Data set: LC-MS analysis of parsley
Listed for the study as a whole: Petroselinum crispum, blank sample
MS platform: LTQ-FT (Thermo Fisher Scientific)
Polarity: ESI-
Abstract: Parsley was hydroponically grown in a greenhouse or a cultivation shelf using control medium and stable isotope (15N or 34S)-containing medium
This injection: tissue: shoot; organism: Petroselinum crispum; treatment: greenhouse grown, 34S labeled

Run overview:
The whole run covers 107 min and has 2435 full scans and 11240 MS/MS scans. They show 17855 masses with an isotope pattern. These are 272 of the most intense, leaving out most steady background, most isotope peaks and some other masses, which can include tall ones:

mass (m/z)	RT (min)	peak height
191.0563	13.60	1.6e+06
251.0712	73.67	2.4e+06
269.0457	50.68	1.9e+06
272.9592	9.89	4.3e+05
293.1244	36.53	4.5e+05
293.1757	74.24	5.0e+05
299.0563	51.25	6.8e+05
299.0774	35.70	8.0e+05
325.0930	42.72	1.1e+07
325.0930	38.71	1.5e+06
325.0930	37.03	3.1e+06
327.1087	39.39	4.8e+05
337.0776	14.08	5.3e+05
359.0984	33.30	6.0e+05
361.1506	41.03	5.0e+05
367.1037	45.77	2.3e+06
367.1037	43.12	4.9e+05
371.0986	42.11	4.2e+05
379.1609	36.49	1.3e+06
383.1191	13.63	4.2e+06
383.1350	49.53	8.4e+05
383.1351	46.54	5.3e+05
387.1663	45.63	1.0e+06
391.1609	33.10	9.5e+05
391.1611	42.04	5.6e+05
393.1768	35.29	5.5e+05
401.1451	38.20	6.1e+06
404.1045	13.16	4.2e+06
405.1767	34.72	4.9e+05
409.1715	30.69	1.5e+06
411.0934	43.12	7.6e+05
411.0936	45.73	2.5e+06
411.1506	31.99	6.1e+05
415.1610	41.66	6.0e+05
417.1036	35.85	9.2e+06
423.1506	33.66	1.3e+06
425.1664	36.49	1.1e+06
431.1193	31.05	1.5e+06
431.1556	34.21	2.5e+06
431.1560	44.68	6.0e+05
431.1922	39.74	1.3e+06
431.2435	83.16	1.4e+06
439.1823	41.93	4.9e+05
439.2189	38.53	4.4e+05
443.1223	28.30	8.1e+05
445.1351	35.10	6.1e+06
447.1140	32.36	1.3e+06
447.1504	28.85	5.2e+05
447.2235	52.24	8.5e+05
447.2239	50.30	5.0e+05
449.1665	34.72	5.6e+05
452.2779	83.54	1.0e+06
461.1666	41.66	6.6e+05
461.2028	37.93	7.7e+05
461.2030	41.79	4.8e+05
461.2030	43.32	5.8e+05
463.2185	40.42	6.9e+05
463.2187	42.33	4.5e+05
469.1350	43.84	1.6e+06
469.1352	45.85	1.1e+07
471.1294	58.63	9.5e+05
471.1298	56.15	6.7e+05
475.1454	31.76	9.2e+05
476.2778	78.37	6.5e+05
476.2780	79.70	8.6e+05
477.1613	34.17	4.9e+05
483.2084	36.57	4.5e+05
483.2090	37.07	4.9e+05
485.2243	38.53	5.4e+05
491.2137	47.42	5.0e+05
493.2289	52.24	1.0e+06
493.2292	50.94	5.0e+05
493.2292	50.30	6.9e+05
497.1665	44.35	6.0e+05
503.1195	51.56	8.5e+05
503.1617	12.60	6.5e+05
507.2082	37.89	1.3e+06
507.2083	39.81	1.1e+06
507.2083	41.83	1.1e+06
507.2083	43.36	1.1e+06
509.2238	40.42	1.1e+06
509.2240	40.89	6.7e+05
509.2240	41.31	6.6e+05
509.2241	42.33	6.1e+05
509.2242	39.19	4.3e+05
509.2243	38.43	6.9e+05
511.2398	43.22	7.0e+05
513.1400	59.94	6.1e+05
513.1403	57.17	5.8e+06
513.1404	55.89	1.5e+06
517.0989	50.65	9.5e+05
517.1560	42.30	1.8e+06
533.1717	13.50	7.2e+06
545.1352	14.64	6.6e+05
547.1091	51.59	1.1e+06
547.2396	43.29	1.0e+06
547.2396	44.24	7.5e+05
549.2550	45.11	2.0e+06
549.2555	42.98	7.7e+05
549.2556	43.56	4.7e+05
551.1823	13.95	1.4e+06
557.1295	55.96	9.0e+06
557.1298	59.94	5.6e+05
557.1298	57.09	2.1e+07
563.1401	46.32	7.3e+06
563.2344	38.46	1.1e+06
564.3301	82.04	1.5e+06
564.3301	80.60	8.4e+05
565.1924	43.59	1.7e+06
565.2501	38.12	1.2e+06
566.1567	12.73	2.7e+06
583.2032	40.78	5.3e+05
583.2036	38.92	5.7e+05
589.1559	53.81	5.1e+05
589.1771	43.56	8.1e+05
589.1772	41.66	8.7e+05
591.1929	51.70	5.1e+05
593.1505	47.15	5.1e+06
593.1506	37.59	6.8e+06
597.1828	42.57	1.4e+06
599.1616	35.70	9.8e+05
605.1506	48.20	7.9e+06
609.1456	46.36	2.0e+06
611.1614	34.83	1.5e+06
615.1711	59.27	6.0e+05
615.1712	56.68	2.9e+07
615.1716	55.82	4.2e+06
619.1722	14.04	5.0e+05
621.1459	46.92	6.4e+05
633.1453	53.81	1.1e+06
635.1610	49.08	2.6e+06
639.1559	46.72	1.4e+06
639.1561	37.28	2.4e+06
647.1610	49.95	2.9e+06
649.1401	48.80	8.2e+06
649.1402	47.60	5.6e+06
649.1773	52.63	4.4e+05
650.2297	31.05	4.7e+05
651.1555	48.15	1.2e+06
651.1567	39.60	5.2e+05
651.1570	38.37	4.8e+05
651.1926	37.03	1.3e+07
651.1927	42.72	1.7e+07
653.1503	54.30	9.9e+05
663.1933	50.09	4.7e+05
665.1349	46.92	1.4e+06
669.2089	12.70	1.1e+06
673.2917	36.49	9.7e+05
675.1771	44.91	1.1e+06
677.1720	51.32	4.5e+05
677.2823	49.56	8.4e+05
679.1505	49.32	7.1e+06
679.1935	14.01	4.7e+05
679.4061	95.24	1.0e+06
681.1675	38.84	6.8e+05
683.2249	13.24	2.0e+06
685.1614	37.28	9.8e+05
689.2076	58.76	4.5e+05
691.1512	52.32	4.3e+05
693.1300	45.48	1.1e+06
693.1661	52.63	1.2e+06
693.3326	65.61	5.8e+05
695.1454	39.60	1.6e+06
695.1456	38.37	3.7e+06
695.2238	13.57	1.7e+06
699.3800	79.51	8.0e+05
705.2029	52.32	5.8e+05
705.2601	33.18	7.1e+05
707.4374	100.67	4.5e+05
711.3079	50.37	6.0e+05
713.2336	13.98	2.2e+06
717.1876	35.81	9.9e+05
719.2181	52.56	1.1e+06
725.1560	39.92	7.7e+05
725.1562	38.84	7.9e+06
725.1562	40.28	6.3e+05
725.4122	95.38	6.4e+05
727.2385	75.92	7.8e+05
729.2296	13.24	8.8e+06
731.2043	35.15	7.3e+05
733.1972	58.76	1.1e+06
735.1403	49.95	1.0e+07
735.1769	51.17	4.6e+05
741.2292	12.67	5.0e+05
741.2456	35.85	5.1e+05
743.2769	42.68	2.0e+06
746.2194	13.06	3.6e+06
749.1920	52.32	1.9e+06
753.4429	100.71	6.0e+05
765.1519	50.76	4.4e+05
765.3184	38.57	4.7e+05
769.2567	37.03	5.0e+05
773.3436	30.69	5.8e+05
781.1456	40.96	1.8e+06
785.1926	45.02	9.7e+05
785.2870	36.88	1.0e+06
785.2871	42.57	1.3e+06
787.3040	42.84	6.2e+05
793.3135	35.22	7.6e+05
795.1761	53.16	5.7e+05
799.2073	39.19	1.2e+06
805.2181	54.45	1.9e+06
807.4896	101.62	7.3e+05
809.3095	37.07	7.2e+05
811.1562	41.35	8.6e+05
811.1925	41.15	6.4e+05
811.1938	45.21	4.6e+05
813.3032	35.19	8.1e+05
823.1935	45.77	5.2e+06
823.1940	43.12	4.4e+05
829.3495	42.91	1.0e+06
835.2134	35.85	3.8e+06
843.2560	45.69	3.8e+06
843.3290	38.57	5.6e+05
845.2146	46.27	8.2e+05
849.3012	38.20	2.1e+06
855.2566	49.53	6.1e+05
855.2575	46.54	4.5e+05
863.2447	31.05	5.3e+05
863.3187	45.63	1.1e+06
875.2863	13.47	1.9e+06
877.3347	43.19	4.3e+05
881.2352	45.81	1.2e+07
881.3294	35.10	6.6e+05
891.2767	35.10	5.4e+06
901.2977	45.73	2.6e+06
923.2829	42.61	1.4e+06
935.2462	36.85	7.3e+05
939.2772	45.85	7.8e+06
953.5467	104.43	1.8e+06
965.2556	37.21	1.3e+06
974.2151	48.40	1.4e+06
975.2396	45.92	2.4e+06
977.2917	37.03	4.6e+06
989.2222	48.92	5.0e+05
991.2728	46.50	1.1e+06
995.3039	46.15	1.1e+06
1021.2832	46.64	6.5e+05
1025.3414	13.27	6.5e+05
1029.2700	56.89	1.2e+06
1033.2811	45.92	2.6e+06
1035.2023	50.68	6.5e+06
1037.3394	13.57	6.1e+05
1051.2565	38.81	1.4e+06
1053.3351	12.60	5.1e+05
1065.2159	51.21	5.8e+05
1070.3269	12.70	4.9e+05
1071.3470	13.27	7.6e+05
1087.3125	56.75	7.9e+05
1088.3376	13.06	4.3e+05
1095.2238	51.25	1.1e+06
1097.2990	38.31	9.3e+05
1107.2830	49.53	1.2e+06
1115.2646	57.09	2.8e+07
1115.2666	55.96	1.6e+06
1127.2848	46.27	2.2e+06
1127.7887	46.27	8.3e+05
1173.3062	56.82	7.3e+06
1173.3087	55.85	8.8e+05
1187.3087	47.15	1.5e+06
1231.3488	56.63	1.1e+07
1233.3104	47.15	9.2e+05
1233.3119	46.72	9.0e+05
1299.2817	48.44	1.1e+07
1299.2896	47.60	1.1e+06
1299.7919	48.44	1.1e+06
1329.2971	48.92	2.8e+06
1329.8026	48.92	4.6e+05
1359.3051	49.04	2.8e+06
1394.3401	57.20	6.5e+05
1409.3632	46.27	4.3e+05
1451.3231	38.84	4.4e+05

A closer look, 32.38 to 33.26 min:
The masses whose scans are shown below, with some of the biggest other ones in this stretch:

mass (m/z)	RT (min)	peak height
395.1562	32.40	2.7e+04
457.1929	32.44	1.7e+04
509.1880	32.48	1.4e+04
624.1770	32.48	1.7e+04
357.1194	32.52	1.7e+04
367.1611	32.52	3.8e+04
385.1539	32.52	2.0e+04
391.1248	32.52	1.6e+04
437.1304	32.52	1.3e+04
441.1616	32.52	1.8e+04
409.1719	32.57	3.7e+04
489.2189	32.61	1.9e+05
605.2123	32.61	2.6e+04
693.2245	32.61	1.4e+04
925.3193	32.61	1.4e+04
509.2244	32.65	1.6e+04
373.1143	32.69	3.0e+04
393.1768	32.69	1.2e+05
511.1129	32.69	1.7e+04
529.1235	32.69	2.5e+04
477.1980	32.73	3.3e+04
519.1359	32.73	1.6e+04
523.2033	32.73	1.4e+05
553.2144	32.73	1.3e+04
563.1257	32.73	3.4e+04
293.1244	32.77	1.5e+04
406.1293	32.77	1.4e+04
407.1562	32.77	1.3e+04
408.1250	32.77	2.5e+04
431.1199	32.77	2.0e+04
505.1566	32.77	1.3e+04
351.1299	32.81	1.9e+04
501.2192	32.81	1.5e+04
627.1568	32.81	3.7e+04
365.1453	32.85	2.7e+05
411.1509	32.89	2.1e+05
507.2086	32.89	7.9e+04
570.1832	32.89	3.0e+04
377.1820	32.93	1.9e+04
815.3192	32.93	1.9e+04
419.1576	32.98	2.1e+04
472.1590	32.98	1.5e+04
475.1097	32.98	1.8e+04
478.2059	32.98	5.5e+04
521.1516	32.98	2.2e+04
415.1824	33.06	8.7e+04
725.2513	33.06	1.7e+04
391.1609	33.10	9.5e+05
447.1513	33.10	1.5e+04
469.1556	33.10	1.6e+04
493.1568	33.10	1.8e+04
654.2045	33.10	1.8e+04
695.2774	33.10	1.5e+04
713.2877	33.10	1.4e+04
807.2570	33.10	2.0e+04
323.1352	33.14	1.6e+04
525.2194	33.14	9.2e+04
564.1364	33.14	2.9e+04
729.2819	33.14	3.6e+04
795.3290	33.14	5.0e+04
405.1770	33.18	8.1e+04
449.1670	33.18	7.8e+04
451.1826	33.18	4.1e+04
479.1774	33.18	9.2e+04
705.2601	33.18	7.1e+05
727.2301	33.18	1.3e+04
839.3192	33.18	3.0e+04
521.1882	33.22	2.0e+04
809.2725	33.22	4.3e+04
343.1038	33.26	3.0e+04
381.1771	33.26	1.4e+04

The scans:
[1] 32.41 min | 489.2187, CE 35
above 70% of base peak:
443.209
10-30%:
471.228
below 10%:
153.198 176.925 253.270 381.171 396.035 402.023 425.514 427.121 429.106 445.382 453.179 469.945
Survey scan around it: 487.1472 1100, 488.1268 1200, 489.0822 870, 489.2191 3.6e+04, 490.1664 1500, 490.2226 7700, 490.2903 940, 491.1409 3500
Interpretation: Ranked ion formulas (unconfirmed): C27H32F3N2OS-, score 0.09.

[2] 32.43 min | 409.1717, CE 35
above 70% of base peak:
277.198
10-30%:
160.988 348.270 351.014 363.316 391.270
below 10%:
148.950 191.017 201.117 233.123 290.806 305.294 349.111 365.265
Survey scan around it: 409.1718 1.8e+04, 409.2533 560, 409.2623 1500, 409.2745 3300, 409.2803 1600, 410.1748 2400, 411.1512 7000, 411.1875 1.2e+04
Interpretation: Best ion formula, uncertain: C17H29O11-. This ion alone may not settle the call. Some main peaks are unassigned, so the spectrum may be mixed.

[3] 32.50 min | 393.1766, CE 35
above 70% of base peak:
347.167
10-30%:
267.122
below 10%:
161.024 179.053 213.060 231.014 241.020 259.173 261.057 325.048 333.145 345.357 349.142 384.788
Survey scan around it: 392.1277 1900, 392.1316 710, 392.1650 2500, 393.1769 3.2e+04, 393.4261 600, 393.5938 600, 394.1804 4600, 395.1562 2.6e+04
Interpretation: C17H29O10-; most likely C16H28O8 as [M+HCOO]-. No structure assigned.

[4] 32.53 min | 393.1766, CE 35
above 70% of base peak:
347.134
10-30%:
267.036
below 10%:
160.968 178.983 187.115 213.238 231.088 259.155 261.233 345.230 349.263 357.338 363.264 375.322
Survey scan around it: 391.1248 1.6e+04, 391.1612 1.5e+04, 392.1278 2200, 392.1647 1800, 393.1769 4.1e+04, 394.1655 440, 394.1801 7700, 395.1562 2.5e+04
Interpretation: Best ion formula, uncertain: C17H29O10-. This scan alone may not settle the call. Estimated probability 0.77.
Fragment ions:
  178.983: C4H3O8-
  231.088: C10H15O6-
  267.036: C8H11O10-
  347.134: C15H23O9- loss of C2H6O

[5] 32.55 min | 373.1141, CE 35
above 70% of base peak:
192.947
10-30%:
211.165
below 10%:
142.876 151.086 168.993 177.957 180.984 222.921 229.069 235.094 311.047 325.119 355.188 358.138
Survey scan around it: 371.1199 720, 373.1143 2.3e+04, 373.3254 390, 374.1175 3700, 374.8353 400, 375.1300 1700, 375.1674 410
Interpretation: Best ion formula, uncertain: C16H21O10-. This scan alone may not settle the call. Some main peaks are unassigned, so the spectrum may be mixed.

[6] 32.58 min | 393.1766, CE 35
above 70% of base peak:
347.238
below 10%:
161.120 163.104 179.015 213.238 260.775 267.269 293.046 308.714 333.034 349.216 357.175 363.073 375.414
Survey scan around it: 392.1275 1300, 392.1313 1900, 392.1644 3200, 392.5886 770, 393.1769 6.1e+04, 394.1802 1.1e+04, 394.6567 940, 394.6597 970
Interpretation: Best ion formula, uncertain: C17H29O10-. This scan alone may not settle the call. Some main peaks are unassigned, so the spectrum may be mixed.

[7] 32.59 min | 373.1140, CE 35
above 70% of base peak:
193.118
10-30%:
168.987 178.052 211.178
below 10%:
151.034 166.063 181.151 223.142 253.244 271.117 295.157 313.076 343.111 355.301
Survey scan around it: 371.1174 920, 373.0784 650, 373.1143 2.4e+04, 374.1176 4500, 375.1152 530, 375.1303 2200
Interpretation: Best ion formula, uncertain: C16H21O10-. This scan alone may not settle the call. Some main peaks are unassigned, so the spectrum may be mixed.

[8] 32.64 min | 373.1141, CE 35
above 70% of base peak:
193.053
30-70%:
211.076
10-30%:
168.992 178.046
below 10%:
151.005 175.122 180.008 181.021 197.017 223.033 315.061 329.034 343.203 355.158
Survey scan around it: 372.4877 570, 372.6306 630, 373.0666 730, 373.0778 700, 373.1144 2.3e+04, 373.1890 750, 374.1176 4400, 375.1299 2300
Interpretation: Best ion formula, uncertain: C16H21O10-. This scan alone may not settle the call. Some main peaks are unassigned, so the spectrum may be mixed.

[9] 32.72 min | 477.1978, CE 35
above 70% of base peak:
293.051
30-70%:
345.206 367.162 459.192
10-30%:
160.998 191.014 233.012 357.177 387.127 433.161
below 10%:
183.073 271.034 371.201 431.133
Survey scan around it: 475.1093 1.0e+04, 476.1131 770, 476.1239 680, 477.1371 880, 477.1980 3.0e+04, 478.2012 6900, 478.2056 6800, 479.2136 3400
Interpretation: Best ion formula, uncertain: C21H33O12-. This ion alone may not settle the call. Estimated probability 0.61.
Fragment ions:
  293.051: C10H13O10-
  357.177: C14H29O10-
  367.162: C15H27O10-

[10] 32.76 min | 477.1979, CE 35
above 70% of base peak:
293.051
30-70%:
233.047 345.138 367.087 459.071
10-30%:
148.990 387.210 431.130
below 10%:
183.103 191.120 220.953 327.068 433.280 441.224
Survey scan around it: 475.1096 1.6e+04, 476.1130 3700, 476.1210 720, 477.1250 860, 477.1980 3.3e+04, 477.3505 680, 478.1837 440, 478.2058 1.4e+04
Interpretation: Best ion formula, uncertain: C21H33O12-. This ion alone may not settle the call.

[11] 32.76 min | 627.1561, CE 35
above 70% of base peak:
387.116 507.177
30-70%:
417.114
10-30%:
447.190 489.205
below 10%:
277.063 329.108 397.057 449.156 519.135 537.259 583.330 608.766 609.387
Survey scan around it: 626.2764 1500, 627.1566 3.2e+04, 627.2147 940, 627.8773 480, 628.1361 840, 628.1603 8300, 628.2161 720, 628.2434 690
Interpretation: Best ion formula, uncertain: C27H31O17-. This scan alone may not settle the call. Some main peaks are unassigned, so the spectrum may be mixed.

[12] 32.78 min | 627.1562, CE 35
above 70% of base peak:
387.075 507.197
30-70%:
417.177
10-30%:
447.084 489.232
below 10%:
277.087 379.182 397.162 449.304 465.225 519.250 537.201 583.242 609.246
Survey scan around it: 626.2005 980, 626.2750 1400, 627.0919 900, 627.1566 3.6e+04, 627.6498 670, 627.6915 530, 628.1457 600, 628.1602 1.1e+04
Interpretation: Best ion formula, uncertain: C27H31O17-. This scan alone may not settle the call. Some main peaks are unassigned, so the spectrum may be mixed.

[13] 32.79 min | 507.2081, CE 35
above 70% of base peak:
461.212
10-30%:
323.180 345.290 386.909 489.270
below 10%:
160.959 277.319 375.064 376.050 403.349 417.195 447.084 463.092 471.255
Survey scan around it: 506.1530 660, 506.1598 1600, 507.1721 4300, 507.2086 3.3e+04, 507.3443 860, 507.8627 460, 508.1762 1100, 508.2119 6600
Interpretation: Best ion formula, uncertain: C22H35O13-. This scan alone may not settle the call. Some main peaks are unassigned, so the spectrum may be mixed.

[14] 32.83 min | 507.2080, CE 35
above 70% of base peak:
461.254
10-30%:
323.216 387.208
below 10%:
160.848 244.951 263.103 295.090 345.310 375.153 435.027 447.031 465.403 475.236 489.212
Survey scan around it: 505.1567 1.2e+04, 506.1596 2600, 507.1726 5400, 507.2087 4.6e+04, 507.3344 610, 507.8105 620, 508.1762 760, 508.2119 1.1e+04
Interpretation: Ion formula C22H35O13-; adduct and structure open. This scan alone may not settle the call. Some main peaks are unassigned, so the spectrum may be mixed.

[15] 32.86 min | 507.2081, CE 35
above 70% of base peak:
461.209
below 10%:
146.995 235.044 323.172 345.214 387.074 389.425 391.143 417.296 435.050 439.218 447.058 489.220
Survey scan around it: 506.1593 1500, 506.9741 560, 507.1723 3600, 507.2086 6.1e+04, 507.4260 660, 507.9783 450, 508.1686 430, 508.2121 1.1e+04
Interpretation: Ion formula C22H35O13-; adduct and structure open. This scan alone may not settle the call.

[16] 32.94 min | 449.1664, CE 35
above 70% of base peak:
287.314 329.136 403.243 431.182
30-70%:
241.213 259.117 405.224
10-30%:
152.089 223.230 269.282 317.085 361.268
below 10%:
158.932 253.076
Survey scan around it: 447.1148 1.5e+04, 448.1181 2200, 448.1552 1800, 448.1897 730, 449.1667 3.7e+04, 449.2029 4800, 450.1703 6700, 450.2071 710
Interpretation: Best ion formula, uncertain: C19H29O12-. This scan alone may not settle the call. Some main peaks are unassigned, so the spectrum may be mixed.

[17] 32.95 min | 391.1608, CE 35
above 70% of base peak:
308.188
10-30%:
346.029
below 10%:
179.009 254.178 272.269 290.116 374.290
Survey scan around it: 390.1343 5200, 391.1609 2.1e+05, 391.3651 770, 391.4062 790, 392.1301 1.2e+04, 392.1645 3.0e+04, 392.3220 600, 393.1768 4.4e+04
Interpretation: Ion formula C17H27O10-; adduct and structure open. This scan alone may not settle the call. Some main peaks are unassigned, so the spectrum may be mixed.

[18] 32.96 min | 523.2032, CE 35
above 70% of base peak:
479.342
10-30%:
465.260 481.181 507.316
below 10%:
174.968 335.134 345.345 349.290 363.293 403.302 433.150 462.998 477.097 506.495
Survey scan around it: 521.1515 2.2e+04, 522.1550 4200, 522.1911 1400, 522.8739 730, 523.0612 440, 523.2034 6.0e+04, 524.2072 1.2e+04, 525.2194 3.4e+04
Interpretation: Best ion formula, uncertain: C22H35O14-. This scan alone may not settle the call. Some main peaks are unassigned, so the spectrum may be mixed.

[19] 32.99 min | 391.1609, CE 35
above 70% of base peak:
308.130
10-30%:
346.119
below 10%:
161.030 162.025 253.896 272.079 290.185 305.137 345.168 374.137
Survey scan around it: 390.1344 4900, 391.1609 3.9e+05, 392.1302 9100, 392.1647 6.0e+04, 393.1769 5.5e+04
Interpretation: Ion formula C17H27O10-; adduct and structure open. This scan alone may not settle the call. Some main peaks are unassigned, so the spectrum may be mixed.

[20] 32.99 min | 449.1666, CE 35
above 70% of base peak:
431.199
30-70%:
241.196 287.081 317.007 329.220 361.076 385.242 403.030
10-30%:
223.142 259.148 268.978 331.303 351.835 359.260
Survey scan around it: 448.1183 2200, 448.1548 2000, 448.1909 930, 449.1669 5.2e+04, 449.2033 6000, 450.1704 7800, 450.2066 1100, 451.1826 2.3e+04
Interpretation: Best ion formula, uncertain: C19H29O12-. This scan alone may not settle the call. Some main peaks are unassigned, so the spectrum may be mixed.

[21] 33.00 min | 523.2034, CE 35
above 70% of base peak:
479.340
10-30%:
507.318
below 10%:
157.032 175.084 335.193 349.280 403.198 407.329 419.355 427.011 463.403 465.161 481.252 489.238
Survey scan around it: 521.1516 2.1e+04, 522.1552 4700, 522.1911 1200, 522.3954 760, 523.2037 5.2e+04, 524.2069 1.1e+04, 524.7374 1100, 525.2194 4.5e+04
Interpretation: Best ion formula, uncertain: C22H35O14-. This scan alone may not settle the call. Some main peaks are unassigned, so the spectrum may be mixed.

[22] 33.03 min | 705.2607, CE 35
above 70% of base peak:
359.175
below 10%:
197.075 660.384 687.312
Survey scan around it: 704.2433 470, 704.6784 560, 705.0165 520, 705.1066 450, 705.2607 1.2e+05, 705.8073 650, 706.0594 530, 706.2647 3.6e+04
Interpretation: Best ion formula, uncertain: C31H45O18-. This scan alone may not settle the call. Some main peaks are unassigned, so the spectrum may be mixed.

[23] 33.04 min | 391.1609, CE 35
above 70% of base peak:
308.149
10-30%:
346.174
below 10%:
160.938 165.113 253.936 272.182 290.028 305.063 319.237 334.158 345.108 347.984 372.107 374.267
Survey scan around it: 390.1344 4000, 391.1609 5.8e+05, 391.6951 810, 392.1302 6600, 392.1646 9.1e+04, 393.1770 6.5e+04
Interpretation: Ion formula C17H27O10-; adduct and structure open. This scan alone may not settle the call.

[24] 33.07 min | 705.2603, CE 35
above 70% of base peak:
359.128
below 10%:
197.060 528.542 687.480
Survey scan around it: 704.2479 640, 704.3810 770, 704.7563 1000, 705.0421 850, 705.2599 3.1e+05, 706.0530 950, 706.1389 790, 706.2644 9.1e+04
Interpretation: Best ion formula, uncertain: C31H45O18-. Estimated probability 0.72. Likely class: Prenol lipids.
Fragment ions:
  197.060: C13H9O2-
  359.128: C23H19O4-

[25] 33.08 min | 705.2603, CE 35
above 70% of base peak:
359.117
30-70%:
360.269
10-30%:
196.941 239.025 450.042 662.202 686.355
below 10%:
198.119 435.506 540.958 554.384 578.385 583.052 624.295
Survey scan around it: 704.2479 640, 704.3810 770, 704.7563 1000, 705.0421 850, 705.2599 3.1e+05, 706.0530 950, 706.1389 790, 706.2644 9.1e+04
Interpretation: Best ion formula, uncertain: C31H45O18-. This scan alone may not settle the call.

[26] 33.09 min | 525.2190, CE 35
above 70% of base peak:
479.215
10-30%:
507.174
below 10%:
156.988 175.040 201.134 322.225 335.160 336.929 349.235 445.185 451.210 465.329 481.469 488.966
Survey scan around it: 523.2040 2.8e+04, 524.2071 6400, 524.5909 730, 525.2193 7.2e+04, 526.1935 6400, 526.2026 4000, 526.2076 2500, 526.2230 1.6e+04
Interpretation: Losses from the precursor: CH2O2 to 479.215.

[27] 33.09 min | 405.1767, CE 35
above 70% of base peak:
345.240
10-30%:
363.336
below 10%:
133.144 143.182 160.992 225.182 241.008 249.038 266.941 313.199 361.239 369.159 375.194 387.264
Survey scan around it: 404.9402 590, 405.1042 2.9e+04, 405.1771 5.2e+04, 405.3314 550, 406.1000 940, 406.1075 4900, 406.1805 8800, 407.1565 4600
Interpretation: Best ion formula, uncertain: C18H29O10-. This scan alone may not settle the call. Some main peaks are unassigned, so the spectrum may be mixed.

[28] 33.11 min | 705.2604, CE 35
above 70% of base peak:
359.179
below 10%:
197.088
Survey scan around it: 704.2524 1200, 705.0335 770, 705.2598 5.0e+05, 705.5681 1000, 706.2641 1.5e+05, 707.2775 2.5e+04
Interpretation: Best ion formula, uncertain: C31H45O18-. This scan alone may not settle the call.

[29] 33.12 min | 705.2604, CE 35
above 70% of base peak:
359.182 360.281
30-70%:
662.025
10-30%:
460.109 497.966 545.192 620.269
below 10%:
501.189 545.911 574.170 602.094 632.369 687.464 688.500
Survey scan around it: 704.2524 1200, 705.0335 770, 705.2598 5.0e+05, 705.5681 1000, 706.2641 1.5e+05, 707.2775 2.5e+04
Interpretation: Best ion formula, uncertain: C31H45O18-. This scan alone may not settle the call.

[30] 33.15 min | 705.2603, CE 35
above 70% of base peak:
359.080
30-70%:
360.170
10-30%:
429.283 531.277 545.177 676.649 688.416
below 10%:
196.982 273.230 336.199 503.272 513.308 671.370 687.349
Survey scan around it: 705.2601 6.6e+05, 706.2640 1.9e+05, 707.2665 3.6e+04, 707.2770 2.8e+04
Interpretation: Best ion formula, uncertain: C31H45O18-. This scan alone may not settle the call.

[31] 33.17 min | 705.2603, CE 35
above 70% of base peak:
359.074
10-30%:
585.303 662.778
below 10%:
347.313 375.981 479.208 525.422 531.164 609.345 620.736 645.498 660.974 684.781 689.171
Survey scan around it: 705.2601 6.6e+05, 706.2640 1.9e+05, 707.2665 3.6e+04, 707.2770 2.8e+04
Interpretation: Best ion formula, uncertain: C31H45O18-. This scan alone may not settle the call.

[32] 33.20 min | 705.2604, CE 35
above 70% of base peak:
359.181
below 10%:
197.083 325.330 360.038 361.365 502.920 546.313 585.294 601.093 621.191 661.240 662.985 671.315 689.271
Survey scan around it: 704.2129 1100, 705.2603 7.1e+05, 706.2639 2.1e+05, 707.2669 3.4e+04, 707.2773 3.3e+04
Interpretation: Best ion formula, uncertain: C31H45O18-. This scan alone may not settle the call. Estimated probability 0.83.
Fragment ions:
  359.181: C28H23-

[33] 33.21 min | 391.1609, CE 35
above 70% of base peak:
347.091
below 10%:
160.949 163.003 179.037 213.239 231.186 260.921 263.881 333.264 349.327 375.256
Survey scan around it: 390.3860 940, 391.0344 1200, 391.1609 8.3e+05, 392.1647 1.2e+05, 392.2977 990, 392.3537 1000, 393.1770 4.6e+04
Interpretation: Ion formula C17H27O10-; adduct and structure open. This scan alone may not settle the call. Some main peaks are unassigned, so the spectrum may be mixed.

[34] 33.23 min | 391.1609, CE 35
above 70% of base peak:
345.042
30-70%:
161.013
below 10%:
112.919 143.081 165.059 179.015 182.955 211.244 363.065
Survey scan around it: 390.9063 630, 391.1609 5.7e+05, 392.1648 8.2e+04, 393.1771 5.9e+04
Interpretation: Ion formula C17H27O10-; adduct and structure open. This scan alone may not settle the call. Some main peaks are unassigned, so the spectrum may be mixed.

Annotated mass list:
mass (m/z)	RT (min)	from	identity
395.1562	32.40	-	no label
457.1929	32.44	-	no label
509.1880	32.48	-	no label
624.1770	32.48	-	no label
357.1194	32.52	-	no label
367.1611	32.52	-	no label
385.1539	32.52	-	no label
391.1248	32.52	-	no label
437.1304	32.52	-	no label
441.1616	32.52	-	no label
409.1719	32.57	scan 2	tentatively C17H29O11- (the spectrum may be mixed)
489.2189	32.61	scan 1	no label
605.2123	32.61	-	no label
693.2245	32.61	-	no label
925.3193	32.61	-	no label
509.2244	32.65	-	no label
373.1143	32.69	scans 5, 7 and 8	tentatively C16H21O10- (the spectrum may be mixed)
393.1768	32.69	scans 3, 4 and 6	probably C16H28O8 [M+HCOO]-
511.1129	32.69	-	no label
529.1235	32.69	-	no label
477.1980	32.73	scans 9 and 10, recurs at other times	tentatively C21H33O12- (perhaps background, or a peak's tail)
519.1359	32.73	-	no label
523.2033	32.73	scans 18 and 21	tentatively C22H35O14- (the spectrum may be mixed)
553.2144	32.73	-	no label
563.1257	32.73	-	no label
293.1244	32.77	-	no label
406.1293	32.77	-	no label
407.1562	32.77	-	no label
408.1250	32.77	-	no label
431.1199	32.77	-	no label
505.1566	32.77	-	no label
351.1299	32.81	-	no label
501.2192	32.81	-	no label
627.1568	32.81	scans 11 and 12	tentatively C27H31O17- (the spectrum may be mixed)
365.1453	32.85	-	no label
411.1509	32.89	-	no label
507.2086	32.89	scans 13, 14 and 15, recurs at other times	tentatively C22H35O13- (the spectrum may be mixed) (perhaps background, or a peak's tail)
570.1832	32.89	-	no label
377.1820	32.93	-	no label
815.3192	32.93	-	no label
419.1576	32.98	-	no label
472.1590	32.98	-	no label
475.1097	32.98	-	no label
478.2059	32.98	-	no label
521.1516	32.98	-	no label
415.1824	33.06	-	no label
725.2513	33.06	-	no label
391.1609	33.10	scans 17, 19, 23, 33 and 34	probably C17H27O10- (the spectrum may be mixed)
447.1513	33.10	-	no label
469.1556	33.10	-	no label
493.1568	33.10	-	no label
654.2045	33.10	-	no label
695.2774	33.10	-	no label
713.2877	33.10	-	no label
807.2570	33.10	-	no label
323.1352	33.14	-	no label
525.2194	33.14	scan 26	no label
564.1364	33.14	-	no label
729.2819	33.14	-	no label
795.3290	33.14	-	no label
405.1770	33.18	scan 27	tentatively C18H29O10- (the spectrum may be mixed)
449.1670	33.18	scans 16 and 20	tentatively C19H29O12- (the spectrum may be mixed)
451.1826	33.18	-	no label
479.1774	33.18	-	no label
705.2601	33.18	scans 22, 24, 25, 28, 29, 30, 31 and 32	tentatively C31H45O18- (the spectrum may be mixed)
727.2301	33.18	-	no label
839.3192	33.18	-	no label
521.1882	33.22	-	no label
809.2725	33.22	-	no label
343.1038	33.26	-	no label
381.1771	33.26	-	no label